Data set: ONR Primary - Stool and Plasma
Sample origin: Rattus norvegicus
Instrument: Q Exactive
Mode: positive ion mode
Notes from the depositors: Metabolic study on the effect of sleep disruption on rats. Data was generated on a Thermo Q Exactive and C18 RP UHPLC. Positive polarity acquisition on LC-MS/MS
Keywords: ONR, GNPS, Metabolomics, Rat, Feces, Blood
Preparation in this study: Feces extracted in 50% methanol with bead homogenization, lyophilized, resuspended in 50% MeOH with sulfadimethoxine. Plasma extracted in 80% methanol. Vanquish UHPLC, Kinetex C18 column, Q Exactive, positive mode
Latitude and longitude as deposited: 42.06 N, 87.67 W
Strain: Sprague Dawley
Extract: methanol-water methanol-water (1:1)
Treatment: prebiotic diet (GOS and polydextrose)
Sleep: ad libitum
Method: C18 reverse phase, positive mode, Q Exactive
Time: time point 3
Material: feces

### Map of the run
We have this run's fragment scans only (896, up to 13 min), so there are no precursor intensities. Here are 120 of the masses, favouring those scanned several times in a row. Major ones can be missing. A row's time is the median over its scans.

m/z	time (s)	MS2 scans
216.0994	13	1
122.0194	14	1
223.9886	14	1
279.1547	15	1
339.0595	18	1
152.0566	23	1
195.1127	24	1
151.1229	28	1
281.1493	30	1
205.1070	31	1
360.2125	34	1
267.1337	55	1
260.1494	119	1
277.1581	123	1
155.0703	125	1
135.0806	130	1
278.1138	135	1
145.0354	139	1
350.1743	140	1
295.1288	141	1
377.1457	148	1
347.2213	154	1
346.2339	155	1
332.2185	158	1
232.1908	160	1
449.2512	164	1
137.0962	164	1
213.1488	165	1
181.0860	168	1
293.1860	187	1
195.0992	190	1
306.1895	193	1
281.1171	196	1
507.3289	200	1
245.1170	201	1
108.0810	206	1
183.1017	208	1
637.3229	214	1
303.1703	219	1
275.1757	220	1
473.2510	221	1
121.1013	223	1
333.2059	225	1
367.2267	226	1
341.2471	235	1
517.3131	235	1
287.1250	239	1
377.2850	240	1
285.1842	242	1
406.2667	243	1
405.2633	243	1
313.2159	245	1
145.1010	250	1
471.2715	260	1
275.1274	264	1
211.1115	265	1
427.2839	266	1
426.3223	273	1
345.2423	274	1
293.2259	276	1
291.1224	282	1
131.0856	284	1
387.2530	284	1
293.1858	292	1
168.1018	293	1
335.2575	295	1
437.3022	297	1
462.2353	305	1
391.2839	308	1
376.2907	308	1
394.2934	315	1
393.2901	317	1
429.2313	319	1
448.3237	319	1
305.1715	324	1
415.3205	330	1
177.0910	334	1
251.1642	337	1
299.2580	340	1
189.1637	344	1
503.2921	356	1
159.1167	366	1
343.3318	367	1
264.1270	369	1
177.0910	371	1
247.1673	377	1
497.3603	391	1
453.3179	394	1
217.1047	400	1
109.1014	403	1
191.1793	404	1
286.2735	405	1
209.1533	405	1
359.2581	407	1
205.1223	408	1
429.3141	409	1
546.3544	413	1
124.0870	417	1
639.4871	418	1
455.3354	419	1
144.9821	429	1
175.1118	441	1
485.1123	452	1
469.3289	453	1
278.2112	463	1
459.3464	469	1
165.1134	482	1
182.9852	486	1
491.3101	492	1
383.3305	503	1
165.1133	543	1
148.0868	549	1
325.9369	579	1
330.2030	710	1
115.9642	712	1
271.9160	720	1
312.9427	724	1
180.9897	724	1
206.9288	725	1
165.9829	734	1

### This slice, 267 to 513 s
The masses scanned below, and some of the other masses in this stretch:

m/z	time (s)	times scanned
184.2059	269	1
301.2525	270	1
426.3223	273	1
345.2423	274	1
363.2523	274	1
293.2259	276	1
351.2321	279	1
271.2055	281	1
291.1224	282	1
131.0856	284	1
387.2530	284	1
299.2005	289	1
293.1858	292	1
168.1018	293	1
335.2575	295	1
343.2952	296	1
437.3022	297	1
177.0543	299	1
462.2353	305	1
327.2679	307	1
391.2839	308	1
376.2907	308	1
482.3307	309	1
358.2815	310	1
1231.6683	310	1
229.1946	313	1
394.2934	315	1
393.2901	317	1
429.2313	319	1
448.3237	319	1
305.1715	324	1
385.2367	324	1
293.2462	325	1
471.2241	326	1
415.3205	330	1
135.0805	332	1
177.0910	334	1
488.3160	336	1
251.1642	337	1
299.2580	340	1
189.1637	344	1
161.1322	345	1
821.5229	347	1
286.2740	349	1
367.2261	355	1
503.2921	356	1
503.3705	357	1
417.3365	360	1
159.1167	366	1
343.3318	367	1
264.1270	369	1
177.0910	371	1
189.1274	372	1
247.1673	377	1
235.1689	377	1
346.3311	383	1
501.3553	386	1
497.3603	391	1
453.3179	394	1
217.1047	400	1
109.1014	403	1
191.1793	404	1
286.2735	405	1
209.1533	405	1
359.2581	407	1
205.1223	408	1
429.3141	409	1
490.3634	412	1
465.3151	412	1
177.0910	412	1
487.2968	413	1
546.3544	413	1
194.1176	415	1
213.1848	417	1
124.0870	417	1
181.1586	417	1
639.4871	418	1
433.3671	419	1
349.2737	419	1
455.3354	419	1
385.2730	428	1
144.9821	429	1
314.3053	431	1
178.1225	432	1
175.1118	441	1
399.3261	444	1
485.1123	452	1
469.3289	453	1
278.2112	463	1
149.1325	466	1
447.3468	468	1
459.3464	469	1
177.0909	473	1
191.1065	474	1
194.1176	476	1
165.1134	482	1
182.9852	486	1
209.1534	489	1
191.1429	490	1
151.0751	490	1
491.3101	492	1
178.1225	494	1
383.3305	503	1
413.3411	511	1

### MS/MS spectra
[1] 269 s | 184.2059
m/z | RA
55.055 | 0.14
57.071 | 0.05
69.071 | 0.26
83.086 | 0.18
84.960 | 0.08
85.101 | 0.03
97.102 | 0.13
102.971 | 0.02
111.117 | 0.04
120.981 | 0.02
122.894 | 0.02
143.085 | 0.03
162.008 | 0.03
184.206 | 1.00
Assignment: Ion formula C12H26N+; adduct and structure open.
Assigned peaks:
  184.206: C12H26N+ precursor
  111.117: C8H15+ (loss of C4H11N)
  97.102: C7H13+ (loss of C5H13N)
  85.101: C6H13+ (loss of C6H13N)
  83.086: C6H11+
  69.071: C5H9+
  57.071: C4H9+
  55.055: C4H7+

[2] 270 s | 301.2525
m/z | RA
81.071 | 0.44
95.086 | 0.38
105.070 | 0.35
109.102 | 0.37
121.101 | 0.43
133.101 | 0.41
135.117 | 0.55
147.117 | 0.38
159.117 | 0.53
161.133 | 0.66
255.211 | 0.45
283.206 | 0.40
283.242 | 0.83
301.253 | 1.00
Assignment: Ion formula C21H33O+; adduct and structure open. Class: Steroids and steroid derivatives.
Assigned peaks:
  301.253: C21H33O+ precursor
  283.242: C21H31+ (loss of H2O)
  255.211: C19H27+ (loss of C2H6O)
  161.133: C12H17+
  159.117: C12H15+
  147.117: C11H15+
  135.117: C10H15+
  133.101: C10H13+
  121.101: C9H13+
  109.102: C8H13+
  105.070: C8H9+
  95.086: C7H11+
  81.071: C6H9+

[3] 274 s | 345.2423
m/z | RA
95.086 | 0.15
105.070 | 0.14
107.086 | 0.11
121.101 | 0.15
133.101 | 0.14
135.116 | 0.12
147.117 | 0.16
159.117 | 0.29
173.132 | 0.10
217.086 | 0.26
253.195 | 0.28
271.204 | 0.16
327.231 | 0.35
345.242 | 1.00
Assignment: Ion formula C22H33O3+; adduct and structure open.
Assigned peaks:
  345.242: C22H33O3+ precursor
  253.195: C19H25+ (loss of C3H8O3)
  217.086: C13H13O3+
  173.132: C13H17+
  159.117: C12H15+
  147.117: C11H15+
  135.116: C10H15+
  133.101: C10H13+
  121.101: C9H13+
  107.086: C8H11+
  105.070: C8H9+
  95.086: C7H11+

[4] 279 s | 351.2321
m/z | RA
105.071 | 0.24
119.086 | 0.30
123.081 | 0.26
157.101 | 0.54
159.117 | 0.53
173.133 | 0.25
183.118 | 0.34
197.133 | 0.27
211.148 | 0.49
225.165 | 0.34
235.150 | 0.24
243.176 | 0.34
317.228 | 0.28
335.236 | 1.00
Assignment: Ion formula probably C24H31O2+. May be an in-source fragment.
Assigned peaks:
  225.165: C17H21+
  211.148: C16H19+
  197.133: C15H17+
  183.118: C14H15+
  173.133: C13H17+
  159.117: C12H15+
  157.101: C12H13+
  123.081: C8H11O+
  119.086: C9H11+
  105.071: C8H9+

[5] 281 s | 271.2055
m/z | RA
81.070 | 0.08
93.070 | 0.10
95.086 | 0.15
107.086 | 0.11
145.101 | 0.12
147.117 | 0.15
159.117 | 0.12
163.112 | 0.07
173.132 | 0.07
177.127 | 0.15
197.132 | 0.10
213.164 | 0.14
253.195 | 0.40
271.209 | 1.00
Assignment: Level 2: Dehydroepiandrosterone | C19H28O2 | [M+H-H2O]+ | CC12CCC3C(CC=C4CC(O)CCC43C)C1CCC2=O. Class: Lipids and lipid-like molecules / Steroids and steroid derivatives.
Assigned peaks:
  271.209: C19H27O+ precursor
  253.195: C19H25+ (loss of H2O)
  213.164: C16H21+ (loss of C3H6O)
  197.132: C15H17+ (loss of C4H10O)
  173.132: C13H17+ (loss of C6H10O)
  163.112: C11H15O+
  159.117: C12H15+
  147.117: C11H15+
  145.101: C11H13+
  107.086: C8H11+
  95.086: C7H11+
  93.070: C7H9+
  81.070: C6H9+

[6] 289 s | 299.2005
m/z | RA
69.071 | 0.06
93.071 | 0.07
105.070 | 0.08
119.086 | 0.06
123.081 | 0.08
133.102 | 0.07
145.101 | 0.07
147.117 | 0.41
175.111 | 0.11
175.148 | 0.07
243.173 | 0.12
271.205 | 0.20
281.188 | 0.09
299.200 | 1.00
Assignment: Ion formula C20H27O2+; adduct and structure open.
Assigned peaks:
  299.200: C20H27O2+ precursor
  271.205: C19H27O+ (loss of CO)
  175.148: C13H19+
  175.111: C12H15O+
  147.117: C11H15+
  145.101: C11H13+
  133.102: C10H13+
  123.081: C8H11O+
  119.086: C9H11+
  105.070: C8H9+
  93.071: C7H9+
  69.071: C5H9+

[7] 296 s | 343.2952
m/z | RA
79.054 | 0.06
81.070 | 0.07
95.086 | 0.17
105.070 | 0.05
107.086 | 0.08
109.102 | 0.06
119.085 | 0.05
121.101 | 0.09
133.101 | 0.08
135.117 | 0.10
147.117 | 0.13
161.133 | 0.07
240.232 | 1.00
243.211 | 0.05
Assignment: Ion formula C19H39N2O3+; adduct and structure open. Class: Carboxylic acids and derivatives.
Assigned peaks:
  243.211: C18H27+
  240.232: C15H30NO+
  161.133: C12H17+
  147.117: C11H15+
  135.117: C10H15+
  133.101: C10H13+
  121.101: C9H13+
  119.085: C9H11+
  109.102: C8H13+
  107.086: C8H11+
  105.070: C8H9+
  95.086: C7H11+
  81.070: C6H9+
  79.054: C6H7+

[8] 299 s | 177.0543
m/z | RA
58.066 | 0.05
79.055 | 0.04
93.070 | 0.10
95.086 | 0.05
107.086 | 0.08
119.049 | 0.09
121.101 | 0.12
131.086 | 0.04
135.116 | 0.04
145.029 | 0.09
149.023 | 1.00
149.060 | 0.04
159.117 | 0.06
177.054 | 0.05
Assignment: Ion formula C10H9O3+; adduct and structure open.
Ranked candidates for C10H10O4 [M+H-H2O]+:
  Monoethyl phthalate, CCOC(=O)c1ccccc1C(=O)O, p=0.19
  none of these, p=0.81
Assigned peaks:
  177.054: C10H9O3+ precursor
  149.060: C9H9O2+ (loss of CO)
  149.023: C8H5O3+ (loss of C2H4)
  145.029: C9H5O2+ (loss of CH4O)
  119.049: C8H7O+ (loss of C2H2O2)
  93.070: C7H9+ (loss of C3O3)

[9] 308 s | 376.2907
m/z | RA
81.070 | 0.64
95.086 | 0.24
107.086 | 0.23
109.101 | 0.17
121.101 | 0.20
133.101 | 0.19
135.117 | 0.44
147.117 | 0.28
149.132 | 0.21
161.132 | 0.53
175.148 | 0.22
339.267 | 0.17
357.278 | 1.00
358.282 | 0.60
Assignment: Neutral losses: H2O to 358.282. Fragments with one fitting formula: 161.132 C12H17+, 149.132 C11H17+, 147.117 C11H15+, 135.117 C10H15+, 133.101 C10H13+, 121.101 C9H13+, 109.101 C8H13+, 107.086 C8H11+, 95.086 C7H11+, 81.070 C6H9+.

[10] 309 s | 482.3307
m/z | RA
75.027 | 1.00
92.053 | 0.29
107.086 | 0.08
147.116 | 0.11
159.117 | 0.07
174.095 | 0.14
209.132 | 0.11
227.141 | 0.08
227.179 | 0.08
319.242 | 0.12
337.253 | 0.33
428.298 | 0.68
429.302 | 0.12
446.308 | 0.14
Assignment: Tentatively CSCCNC(=O)CCC(C)C1CCC2C3C(O)CC4CC(O)CCC4(C)C3CC(O)C12C (C27H47NO4S, [M+H]+). Class: Steroids and steroid derivatives.
Ranked candidates for C27H47NO4S [M+H]+:
  CSCCNC(=O)CCC(C)C1CCC2C3C(O)CC4CC(O)CCC4(C)C3CC(O)C12C, p=0.51
  CSCCNC(=O)CCC(C)C1CCC2C3C(O)C(O)C4CC(O)CCC4(C)C3CCC12C, p=0.23
  none of these, p=0.26
Assigned peaks:
  446.308: C27H44NO2S+ (loss of 2 H2O)
  428.298: C27H42NOS+ (loss of 3 H2O)
  337.253: C24H33O+
  319.242: C24H31+
  227.179: C17H23+
  209.132: C16H17+
  174.095: C8H16NOS+
  159.117: C12H15+
  147.116: C11H15+
  107.086: C8H11+
  92.053: C3H10NS+
  75.027: C3H7S+

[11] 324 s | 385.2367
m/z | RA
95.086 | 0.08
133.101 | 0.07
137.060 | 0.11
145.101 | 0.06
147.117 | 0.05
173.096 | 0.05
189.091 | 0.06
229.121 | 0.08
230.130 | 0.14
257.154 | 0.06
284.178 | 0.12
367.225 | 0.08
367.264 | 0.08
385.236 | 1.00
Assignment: Ion formula C24H33O4+; adduct and structure open.
Assigned peaks:
  385.236: C24H33O4+ precursor
  284.178: C19H24O2+•
  257.154: C17H21O2+
  230.130: C15H18O2+•
  189.091: C12H13O2+
  173.096: C12H13O+
  147.117: C11H15+
  145.101: C11H13+
  137.060: C8H9O2+
  133.101: C10H13+
  95.086: C7H11+

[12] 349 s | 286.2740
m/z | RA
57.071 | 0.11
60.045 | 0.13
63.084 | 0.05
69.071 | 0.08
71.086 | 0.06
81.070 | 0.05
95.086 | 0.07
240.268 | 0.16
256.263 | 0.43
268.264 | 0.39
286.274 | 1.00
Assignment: C17H36NO2+; most likely C17H35NO2 as [M+H]+. No structure assigned.
Ranked candidates for C17H35NO2 [M+H]+:
  3-dehydro-15-methylhexadecasphinganine, CC(C)CCCCCCCCCCCC(=O)C(N)CO, p=0.14
  2-amino-1-hydroxyheptadecan-3-one, CCCCCCCCCCCCCCC(=O)C(N)CO, p=0.04
  none of these, p=0.82
Assigned peaks:
  286.274: C17H36NO2+ precursor
  268.264: C17H34NO+ (loss of H2O)
  256.263: C16H34NO+ (loss of CH2O)
  240.268: C16H34N+ (loss of CH2O2)
  95.086: C7H11+
  81.070: C6H9+
  71.086: C5H11+
  69.071: C5H9+
  60.045: C2H6NO+
  57.071: C4H9+

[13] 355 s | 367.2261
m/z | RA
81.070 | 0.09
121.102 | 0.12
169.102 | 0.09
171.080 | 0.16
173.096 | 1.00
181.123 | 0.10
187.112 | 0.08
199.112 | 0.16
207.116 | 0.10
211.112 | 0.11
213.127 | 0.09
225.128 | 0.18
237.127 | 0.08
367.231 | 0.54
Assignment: Tentative formulas, best first: C24H31O3+ 0.85. If C24H31O3+: fragments: 237.127 C17H17O+, 225.128 C16H17O+, 213.127 C15H17O+, 211.112 C15H15O+, 207.116 C16H15+, 199.112 C14H15O+, 187.112 C13H15O+, 181.123 C11H17O2+, 173.096 C12H13O+, 171.080 C12H11O+, 169.102 C13H13+, 121.102 C9H13+, 81.070 C6H9+.

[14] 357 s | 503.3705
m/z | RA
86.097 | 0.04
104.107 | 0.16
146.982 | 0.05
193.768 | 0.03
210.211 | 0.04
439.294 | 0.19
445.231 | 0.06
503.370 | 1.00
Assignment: Fragments with one fitting formula: 104.107 C5H14NO+, 86.097 C5H12N+. Commonly read as 104.107 (choline), 86.097 (leucine or isoleucine immonium), though other structures fit.

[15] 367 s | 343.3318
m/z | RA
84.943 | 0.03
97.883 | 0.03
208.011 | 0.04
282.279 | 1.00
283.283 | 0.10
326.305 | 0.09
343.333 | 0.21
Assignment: C20H43N2O2+; most likely C20H42N2O2 as [M+H]+. No structure assigned.
Assigned peaks:
  343.333: C20H43N2O2+ precursor
  326.305: C20H40NO2+ (loss of NH3)
  282.279: C18H36NO+ (loss of C2H7NO)

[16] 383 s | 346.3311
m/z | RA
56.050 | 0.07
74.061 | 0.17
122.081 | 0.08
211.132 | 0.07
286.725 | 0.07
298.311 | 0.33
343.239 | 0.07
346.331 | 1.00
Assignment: Ion formula C20H44NO3+; adduct and structure open.
Ranked candidates for C20H44NO3 [M]+:
  CCCCCCCCCCCCCCCC[N+](O)(CCO)CCO (in silico), p=0.16
  CCCCCCCCCCCCCCCC[N+](CO)(CO)CCO (in silico), p=0.03
  none of these, p=0.81
Assigned peaks:
  346.331: C20H44NO3+ precursor
  298.311: C19H40NO+ (loss of CH4O2)
  122.081: C4H12NO3+
  74.061: C3H8NO+
  56.050: C3H6N+

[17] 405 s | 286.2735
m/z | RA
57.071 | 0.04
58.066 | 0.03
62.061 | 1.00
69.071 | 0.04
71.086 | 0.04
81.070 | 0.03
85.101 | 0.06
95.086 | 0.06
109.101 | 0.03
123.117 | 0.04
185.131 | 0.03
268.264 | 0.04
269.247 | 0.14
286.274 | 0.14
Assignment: [M+H]+, C17H35NO2, CCCCCCCCCCCCCCC(=O)NCCO, Pentadecanoyl Ethanolamide [level 2] Chain, branch and double-bond positions are not determined. Compound class: Organonitrogen compounds.
Assigned peaks:
  286.274: C17H36NO2+ precursor
  269.247: C17H33O2+ (loss of NH3)
  268.264: C17H34NO+ (loss of H2O)
  109.101: C8H13+
  95.086: C7H11+
  85.101: C6H13+
  81.070: C6H9+
  71.086: C5H11+
  69.071: C5H9+
  62.061: C2H8NO+
  57.071: C4H9+

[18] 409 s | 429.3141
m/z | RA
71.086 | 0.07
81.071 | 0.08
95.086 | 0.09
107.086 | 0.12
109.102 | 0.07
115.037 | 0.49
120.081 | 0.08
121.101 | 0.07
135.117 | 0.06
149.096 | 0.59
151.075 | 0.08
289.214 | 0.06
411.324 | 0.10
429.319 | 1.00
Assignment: Fragments with one fitting formula: 151.075 C9H11O2+, 149.096 C10H13O+, 135.117 C10H15+, 121.101 C9H13+, 120.081 C8H10N+, 109.102 C8H13+, 107.086 C8H11+, 95.086 C7H11+, 71.086 C5H11+.

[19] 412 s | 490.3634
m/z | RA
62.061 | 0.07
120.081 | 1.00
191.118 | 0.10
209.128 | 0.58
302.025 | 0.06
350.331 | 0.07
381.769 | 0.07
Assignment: Tentative formulas, best first: C28H48N3O4+ 0.51. If right, neutral C28H47N3O4, [M+H]+. If C28H48N3O4+: assigned product ions: 209.128 C11H17N2O2+, 191.118 C11H15N2O+, 120.081 C8H10N+, 62.061 C2H8NO+.

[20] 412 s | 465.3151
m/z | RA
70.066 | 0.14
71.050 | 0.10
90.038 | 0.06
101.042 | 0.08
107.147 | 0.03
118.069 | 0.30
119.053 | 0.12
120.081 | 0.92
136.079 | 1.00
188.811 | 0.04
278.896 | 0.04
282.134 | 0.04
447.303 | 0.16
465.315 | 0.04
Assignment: C26H45N2O3S+; most likely C26H44N2O3S as [M+H]+. No structure assigned. Class: Carboxylic acids and derivatives.
Ranked candidates for C26H44N2O3S [M+H]+:
  CCCCCCCCCCCC(=O)NC(Cc1ccccc1)C(=O)NC(CO)CCSC (in silico), p=0.17
  none of these, p=0.83
Assigned peaks:
  465.315: C26H45N2O3S+ precursor
  447.303: C26H43N2O2S+ (loss of H2O)
  136.079: C5H14NOS+
  120.081: C8H10N+
  119.053: C5H11OS+
  118.069: C5H12NS+
  101.042: C5H9S+
  90.038: C3H8NS+
  71.050: C4H7O+
  70.066: C4H8N+

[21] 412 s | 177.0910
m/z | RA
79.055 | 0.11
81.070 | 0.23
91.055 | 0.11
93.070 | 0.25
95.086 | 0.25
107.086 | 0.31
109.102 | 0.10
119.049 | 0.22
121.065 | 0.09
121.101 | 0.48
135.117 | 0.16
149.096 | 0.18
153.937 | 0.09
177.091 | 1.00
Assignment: Ion formula C11H13O2+; adduct and structure open.
Assigned peaks:
  177.091: C11H13O2+ precursor
  149.096: C10H13O+ (loss of CO)
  121.101: C9H13+ (loss of C2O2)
  121.065: C8H9O+ (loss of C3H4O)
  119.049: C8H7O+ (loss of C3H6O)
  107.086: C8H11+ (loss of C3H2O2)
  95.086: C7H11+ (loss of C4H2O2)
  93.070: C7H9+ (loss of C4H4O2)
  91.055: C7H7+ (loss of C4H6O2)
  81.070: C6H9+ (loss of C5H4O2)
  79.055: C6H7+ (loss of C5H6O2)

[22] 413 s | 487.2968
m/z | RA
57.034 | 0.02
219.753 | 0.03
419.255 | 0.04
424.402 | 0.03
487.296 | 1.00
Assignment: Comes out with scan 20, and together they fit one molecule, C26H44N2O3S, as [M+H]+ there and [M+Na]+ here. So this ion is probably C26H44N2NaO3S+.

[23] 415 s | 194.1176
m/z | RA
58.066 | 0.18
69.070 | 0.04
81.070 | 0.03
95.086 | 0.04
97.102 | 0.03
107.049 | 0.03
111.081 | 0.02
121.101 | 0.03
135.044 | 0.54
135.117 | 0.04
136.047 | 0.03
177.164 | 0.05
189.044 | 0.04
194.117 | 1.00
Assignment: Ion formula C11H16NO2+; adduct and structure open.
Assigned peaks:
  194.117: C11H16NO2+ precursor
  135.117: C10H15+ (loss of CHNO2)
  135.044: C8H7O2+ (loss of C3H9N)
  121.101: C9H13+ (loss of C2H3NO2)
  111.081: C7H11O+ (loss of C4H5NO)
  107.049: C7H7O+ (loss of C4H9NO)
  97.102: C7H13+ (loss of C4H3NO2)
  95.086: C7H11+ (loss of C4H5NO2)
  81.070: C6H9+
  69.070: C5H9+
  58.066: C3H8N+

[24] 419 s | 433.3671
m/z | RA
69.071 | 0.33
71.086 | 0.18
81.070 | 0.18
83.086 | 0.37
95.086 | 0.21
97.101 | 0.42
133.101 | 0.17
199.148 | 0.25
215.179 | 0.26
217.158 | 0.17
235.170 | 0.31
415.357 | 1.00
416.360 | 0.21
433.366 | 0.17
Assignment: Ion formula probably C28H49O3+.
Assigned peaks:
  433.366: C28H49O3+ precursor
  415.357: C28H47O2+ (loss of H2O)
  235.170: C15H23O2+
  215.179: C16H23+
  199.148: C15H19+
  133.101: C10H13+
  97.101: C7H13+
  95.086: C7H11+
  83.086: C6H11+
  81.070: C6H9+
  71.086: C5H11+
  69.071: C5H9+

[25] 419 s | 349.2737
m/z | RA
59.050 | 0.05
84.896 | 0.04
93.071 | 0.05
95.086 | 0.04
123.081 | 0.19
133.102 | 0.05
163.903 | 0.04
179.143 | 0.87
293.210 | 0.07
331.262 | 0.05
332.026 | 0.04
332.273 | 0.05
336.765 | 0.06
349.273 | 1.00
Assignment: C22H37O3+; most likely C22H36O3 as [M+H]+. No structure assigned.
Ranked candidates for C22H36O3 [M+H]+:
  12,15-Epoxy-13,14-dimethyleicosa-10,12,14-trienoic acid, CCCCCc1oc(C=CCCCCCCCCC(=O)O)c(C)c1C, p=0.50
  10-(4-octylfuran-3-yl)dec-8-enoic acid, CCCCCCCCc1cocc1CC=CCCCCCCC(=O)O, p=0.04
  none of these, p=0.46
Assigned peaks:
  349.273: C22H37O3+ precursor
  179.143: C12H19O+
  133.102: C10H13+
  123.081: C8H11O+
  95.086: C7H11+
  93.071: C7H9+
  59.050: C3H7O+

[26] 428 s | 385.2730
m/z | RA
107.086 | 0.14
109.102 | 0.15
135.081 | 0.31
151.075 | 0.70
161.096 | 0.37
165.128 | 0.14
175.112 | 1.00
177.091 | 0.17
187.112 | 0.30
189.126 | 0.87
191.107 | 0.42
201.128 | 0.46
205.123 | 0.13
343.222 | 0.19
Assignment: Ion formula probably C25H37O3+.
Assigned peaks:
  205.123: C13H17O2+
  201.128: C14H17O+
  191.107: C12H15O2+
  187.112: C13H15O+
  177.091: C11H13O2+
  175.112: C12H15O+
  165.128: C11H17O+
  161.096: C11H13O+
  151.075: C9H11O2+
  135.081: C9H11O+
  109.102: C8H13+
  107.086: C8H11+

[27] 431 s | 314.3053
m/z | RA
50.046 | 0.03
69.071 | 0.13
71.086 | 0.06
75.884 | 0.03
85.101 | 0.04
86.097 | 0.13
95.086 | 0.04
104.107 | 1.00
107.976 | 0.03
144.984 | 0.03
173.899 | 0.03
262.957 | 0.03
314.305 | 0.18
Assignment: C19H40NO2+; most likely C19H39NO2 as [M+H]+. No structure assigned.
Ranked candidates for C19H39NO2 [M+H]+:
  N-[(2R)-1-hydroxy-3-methylbutan-2-yl]tetradecanamide, CCCCCCCCCCCCCC(=O)NC(CO)C(C)C, p=0.16
  none of these, p=0.84
Assigned peaks:
  314.305: C19H40NO2+ precursor
  104.107: C5H14NO+
  86.097: C5H12N+
  71.086: C5H11+
  69.071: C5H9+

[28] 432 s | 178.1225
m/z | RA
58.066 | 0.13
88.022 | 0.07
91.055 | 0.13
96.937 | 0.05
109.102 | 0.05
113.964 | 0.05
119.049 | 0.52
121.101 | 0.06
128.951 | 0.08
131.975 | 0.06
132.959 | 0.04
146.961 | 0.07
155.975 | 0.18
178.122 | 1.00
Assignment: Ion formula C11H16NO+; adduct and structure open.
Ranked candidates for C11H16NO [M]+:
  (2-formylphenyl)methyl-trimethylazanium, C[N+](C)(C)Cc1ccccc1C=O, p=0.28
  trimethyl(phenacyl)azanium, C[N+](C)(C)CC(=O)c1ccccc1, p=0.17
  (3-formylphenyl)methyl-trimethylazanium, C[N+](C)(C)Cc1cccc(C=O)c1, p=0.11
  (4-formylphenyl)methyl-trimethylazanium, C[N+](C)(C)Cc1ccc(C=O)cc1, p=0.07
  none of these, p=0.37
Assigned peaks:
  178.122: C11H16NO+ precursor
  121.101: C9H13+ (loss of C2H3NO)
  119.049: C8H7O+ (loss of C3H9N)
  109.102: C8H13+ (loss of C3H3NO)
  91.055: C7H7+ (loss of C4H9NO)
  58.066: C3H8N+

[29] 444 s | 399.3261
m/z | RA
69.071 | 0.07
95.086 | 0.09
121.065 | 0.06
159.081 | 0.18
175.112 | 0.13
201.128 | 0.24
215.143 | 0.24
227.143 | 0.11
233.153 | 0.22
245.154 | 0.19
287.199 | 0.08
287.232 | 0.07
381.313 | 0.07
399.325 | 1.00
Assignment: Ion formula probably C27H43O2+.
Assigned peaks:
  399.325: C27H43O2+ precursor
  245.154: C16H21O2+
  233.153: C15H21O2+
  227.143: C16H19O+
  215.143: C15H19O+
  201.128: C14H17O+
  175.112: C12H15O+
  159.081: C11H11O+
  121.065: C8H9O+
  95.086: C7H11+
  69.071: C5H9+

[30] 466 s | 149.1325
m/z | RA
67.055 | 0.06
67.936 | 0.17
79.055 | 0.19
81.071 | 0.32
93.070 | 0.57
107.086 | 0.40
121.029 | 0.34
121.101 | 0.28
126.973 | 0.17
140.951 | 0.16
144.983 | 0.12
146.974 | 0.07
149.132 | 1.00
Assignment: Ion formula C11H17+; adduct and structure open.
Assigned peaks:
  149.132: C11H17+ precursor
  121.101: C9H13+ (loss of C2H4)
  107.086: C8H11+ (loss of C3H6)
  93.070: C7H9+ (loss of C4H8)
  81.071: C6H9+ (loss of C5H8)
  79.055: C6H7+ (loss of C5H10)
  67.055: C5H7+ (loss of C6H10)

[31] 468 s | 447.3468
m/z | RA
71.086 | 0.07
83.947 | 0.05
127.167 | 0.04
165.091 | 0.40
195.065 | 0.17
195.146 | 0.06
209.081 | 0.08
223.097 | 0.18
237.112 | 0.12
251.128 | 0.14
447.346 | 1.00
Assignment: Ion formula C28H47O4+; adduct and structure open.
Assigned peaks:
  447.346: C28H47O4+ precursor
  251.128: C14H19O4+
  237.112: C13H17O4+
  223.097: C12H15O4+
  209.081: C11H13O4+
  195.065: C10H11O4+
  165.091: C10H13O2+
  71.086: C5H11+

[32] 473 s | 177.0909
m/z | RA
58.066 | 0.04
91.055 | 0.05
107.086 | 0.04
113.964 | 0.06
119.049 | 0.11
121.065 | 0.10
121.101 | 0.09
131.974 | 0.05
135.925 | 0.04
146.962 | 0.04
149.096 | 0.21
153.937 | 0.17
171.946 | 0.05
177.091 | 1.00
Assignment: Ion formula C11H13O2+; adduct and structure open.
Ranked candidates for C11H12O2 [M+H]+:
  Allyl phenylacetate, C=CCOC(=O)Cc1ccccc1, p=0.21
  3-(4-methoxyphenyl)-2-methylprop-2-enal, COc1ccc(C=C(C)C=O)cc1, p=0.08
  none of these, p=0.71
Assigned peaks:
  177.091: C11H13O2+ precursor
  149.096: C10H13O+ (loss of CO)
  121.101: C9H13+ (loss of C2O2)
  121.065: C8H9O+ (loss of C3H4O)
  119.049: C8H7O+ (loss of C3H6O)
  107.086: C8H11+ (loss of C3H2O2)
  91.055: C7H7+ (loss of C4H6O2)

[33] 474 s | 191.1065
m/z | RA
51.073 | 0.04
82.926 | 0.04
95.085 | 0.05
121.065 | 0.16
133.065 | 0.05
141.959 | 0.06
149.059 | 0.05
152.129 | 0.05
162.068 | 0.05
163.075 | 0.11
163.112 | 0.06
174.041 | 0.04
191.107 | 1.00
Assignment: Ion formula C12H15O2+; adduct and structure open.
Ranked candidates for C12H14O2 [M+H]+:
  6-propyl-1,4a-dihydroisochromen-7-one, CCCC1=CC2C=COCC2=CC1=O, p=0.10
  none of these, p=0.90
Assigned peaks:
  191.107: C12H15O2+ precursor
  163.112: C11H15O+ (loss of CO)
  163.075: C10H11O2+ (loss of C2H4)
  162.068: C10H10O2+•
  149.059: C9H9O2+ (loss of C3H6)
  133.065: C9H9O+ (loss of C3H6O)
  121.065: C8H9O+ (loss of C4H6O)
  95.085: C7H11+ (loss of C5H4O2)

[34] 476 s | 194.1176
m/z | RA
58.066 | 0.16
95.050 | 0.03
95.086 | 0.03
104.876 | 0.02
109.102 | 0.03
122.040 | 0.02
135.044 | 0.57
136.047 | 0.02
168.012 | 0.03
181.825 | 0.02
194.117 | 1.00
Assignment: C11H16NO2+; most likely C11H15NO2 as [M+H]+. No structure assigned.
Assigned peaks:
  194.117: C11H16NO2+ precursor
  135.044: C8H7O2+ (loss of C3H9N)
  109.102: C8H13+ (loss of C3H3NO2)
  95.086: C7H11+ (loss of C4H5NO2)
  95.050: C6H7O+ (loss of C5H9NO)
  58.066: C3H8N+

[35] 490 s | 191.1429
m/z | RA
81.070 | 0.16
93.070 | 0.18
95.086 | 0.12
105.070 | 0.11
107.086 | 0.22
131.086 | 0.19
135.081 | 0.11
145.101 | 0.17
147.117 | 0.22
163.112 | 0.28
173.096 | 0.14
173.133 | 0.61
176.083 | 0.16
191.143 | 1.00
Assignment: Ion formula C13H19O+; adduct and structure open.
Assigned peaks:
  191.143: C13H19O+ precursor
  173.133: C13H17+ (loss of H2O)
  163.112: C11H15O+ (loss of C2H4)
  147.117: C11H15+ (loss of C2H4O)
  145.101: C11H13+ (loss of C2H6O)
  135.081: C9H11O+ (loss of C4H8)
  131.086: C10H11+ (loss of C3H8O)
  107.086: C8H11+ (loss of C5H8O)
  105.070: C8H9+ (loss of C5H10O)
  95.086: C7H11+ (loss of C6H8O)
  93.070: C7H9+ (loss of C6H10O)
  81.070: C6H9+

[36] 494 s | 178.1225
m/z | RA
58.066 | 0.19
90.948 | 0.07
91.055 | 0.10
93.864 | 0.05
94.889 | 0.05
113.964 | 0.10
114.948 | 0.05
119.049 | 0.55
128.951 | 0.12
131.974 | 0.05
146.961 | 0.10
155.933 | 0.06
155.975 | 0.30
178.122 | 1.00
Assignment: Ion formula C11H16NO+; adduct and structure open.
Ranked candidates for C11H16NO [M]+:
  (2-formylphenyl)methyl-trimethylazanium, C[N+](C)(C)Cc1ccccc1C=O, p=0.28
  trimethyl(phenacyl)azanium, C[N+](C)(C)CC(=O)c1ccccc1, p=0.17
  (3-formylphenyl)methyl-trimethylazanium, C[N+](C)(C)Cc1cccc(C=O)c1, p=0.11
  (4-formylphenyl)methyl-trimethylazanium, C[N+](C)(C)Cc1ccc(C=O)cc1, p=0.07
  none of these, p=0.37
Assigned peaks:
  178.122: C11H16NO+ precursor
  119.049: C8H7O+ (loss of C3H9N)
  91.055: C7H7+ (loss of C4H9NO)
  58.066: C3H8N+

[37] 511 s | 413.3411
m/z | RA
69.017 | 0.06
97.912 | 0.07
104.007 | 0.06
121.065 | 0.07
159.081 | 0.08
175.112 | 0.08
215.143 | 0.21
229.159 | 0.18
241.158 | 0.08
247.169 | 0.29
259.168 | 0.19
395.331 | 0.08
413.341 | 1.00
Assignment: Ion formula C28H45O2+; adduct and structure open.
Assigned peaks:
  413.341: C28H45O2+ precursor
  395.331: C28H43O+ (loss of H2O)
  247.169: C16H23O2+
  241.158: C17H21O+
  229.159: C16H21O+
  215.143: C15H19O+
  175.112: C12H15O+
  159.081: C11H11O+
  121.065: C8H9O+

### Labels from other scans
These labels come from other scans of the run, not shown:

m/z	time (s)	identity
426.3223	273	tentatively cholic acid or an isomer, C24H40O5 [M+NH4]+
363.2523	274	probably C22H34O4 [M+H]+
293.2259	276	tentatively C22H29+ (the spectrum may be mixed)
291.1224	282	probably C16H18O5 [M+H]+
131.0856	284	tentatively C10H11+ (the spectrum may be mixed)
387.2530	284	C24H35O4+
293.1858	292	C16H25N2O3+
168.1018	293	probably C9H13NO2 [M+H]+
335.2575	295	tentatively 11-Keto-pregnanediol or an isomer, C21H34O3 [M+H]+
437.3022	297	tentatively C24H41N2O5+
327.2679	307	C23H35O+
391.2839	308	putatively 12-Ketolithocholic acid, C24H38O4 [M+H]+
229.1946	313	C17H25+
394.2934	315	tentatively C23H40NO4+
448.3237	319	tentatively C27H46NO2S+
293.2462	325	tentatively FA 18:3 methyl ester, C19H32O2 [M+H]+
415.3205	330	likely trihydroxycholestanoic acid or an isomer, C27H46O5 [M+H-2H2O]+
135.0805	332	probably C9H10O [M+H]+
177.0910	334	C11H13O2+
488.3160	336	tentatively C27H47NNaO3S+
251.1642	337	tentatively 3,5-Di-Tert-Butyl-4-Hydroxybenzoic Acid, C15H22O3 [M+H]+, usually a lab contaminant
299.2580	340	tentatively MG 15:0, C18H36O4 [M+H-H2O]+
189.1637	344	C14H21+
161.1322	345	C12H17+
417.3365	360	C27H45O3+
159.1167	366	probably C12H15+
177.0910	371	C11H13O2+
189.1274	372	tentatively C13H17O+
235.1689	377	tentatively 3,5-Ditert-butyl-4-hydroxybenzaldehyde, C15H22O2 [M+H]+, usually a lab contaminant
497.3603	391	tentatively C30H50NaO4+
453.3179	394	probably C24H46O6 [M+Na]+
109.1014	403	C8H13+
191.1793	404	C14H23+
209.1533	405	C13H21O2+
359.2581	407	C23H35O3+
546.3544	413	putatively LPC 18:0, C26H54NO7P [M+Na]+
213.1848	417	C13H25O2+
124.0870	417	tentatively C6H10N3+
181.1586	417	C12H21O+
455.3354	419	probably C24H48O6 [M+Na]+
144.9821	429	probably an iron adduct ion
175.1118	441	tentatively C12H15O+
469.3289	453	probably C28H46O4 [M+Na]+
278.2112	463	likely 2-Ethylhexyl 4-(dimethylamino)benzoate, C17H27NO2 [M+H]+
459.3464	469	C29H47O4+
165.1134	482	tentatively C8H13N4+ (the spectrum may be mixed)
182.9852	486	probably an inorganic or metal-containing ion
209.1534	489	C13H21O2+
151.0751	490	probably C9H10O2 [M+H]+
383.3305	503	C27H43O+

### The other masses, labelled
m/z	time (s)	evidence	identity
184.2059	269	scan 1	C12H26N+
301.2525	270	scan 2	C21H33O+
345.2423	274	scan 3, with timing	probably [M+H-H2O]+ of the molecule that gives 363.2523 (C22H34O4)
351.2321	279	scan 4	tentatively C24H31O2+
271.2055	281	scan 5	putatively Dehydroepiandrosterone, C19H28O2 [M+H-H2O]+
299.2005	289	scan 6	C20H27O2+
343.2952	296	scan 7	C19H39N2O3+
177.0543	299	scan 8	C10H9O3+
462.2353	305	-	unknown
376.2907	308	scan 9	unknown
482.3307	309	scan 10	tentatively CSCCNC(=O)CCC(C)C1CCC2C3C(O)CC4CC(O)CCC4(C)C3CC(O)C12C, C27H47NO4S [M+H]+
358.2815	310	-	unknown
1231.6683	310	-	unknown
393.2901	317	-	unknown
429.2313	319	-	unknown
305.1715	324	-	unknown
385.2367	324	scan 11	C24H33O4+
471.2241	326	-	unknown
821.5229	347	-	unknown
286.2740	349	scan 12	probably C17H35NO2 [M+H]+
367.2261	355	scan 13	unknown
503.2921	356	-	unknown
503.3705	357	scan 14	unknown
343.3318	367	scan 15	probably C20H42N2O2 [M+H]+
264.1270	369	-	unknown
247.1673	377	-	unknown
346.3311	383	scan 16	C20H44NO3+
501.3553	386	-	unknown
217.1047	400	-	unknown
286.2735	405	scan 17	putatively Pentadecanoyl Ethanolamide or an isomer, C17H35NO2 [M+H]+
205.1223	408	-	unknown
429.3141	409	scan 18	unknown
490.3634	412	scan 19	unknown
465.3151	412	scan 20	probably C26H44N2O3S [M+H]+
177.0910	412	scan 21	C11H13O2+
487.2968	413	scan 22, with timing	probably [M+Na]+ of the molecule that gives 465.3151 (C26H44N2O3S)
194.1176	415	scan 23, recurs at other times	C11H16NO2+ (perhaps background, or a peak's tail)
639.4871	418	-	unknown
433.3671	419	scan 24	tentatively C28H49O3+
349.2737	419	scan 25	probably C22H36O3 [M+H]+
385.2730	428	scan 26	tentatively C25H37O3+
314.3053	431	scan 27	probably C19H39NO2 [M+H]+
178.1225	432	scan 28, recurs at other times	C11H16NO+ (perhaps background, or a peak's tail)
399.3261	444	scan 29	tentatively C27H43O2+
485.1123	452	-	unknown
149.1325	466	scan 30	C11H17+
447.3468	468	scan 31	C28H47O4+
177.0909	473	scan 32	C11H13O2+
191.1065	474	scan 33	C12H15O2+
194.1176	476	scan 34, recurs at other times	probably C11H15NO2 [M+H]+ (perhaps background, or a peak's tail)
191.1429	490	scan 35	C13H19O+
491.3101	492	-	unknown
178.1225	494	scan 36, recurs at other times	C11H16NO+ (perhaps background, or a peak's tail)
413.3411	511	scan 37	C28H45O2+

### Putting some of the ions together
- At 274 s, 2 masses probably come from one molecule, C22H34O4: 363.2523 [M+H]+ and 345.2423 [M+H-H2O]+.
- At 412 s, 2 masses probably come from one molecule, C26H44N2O3S: 465.3151 [M+H]+ and 487.2968 [M+Na]+.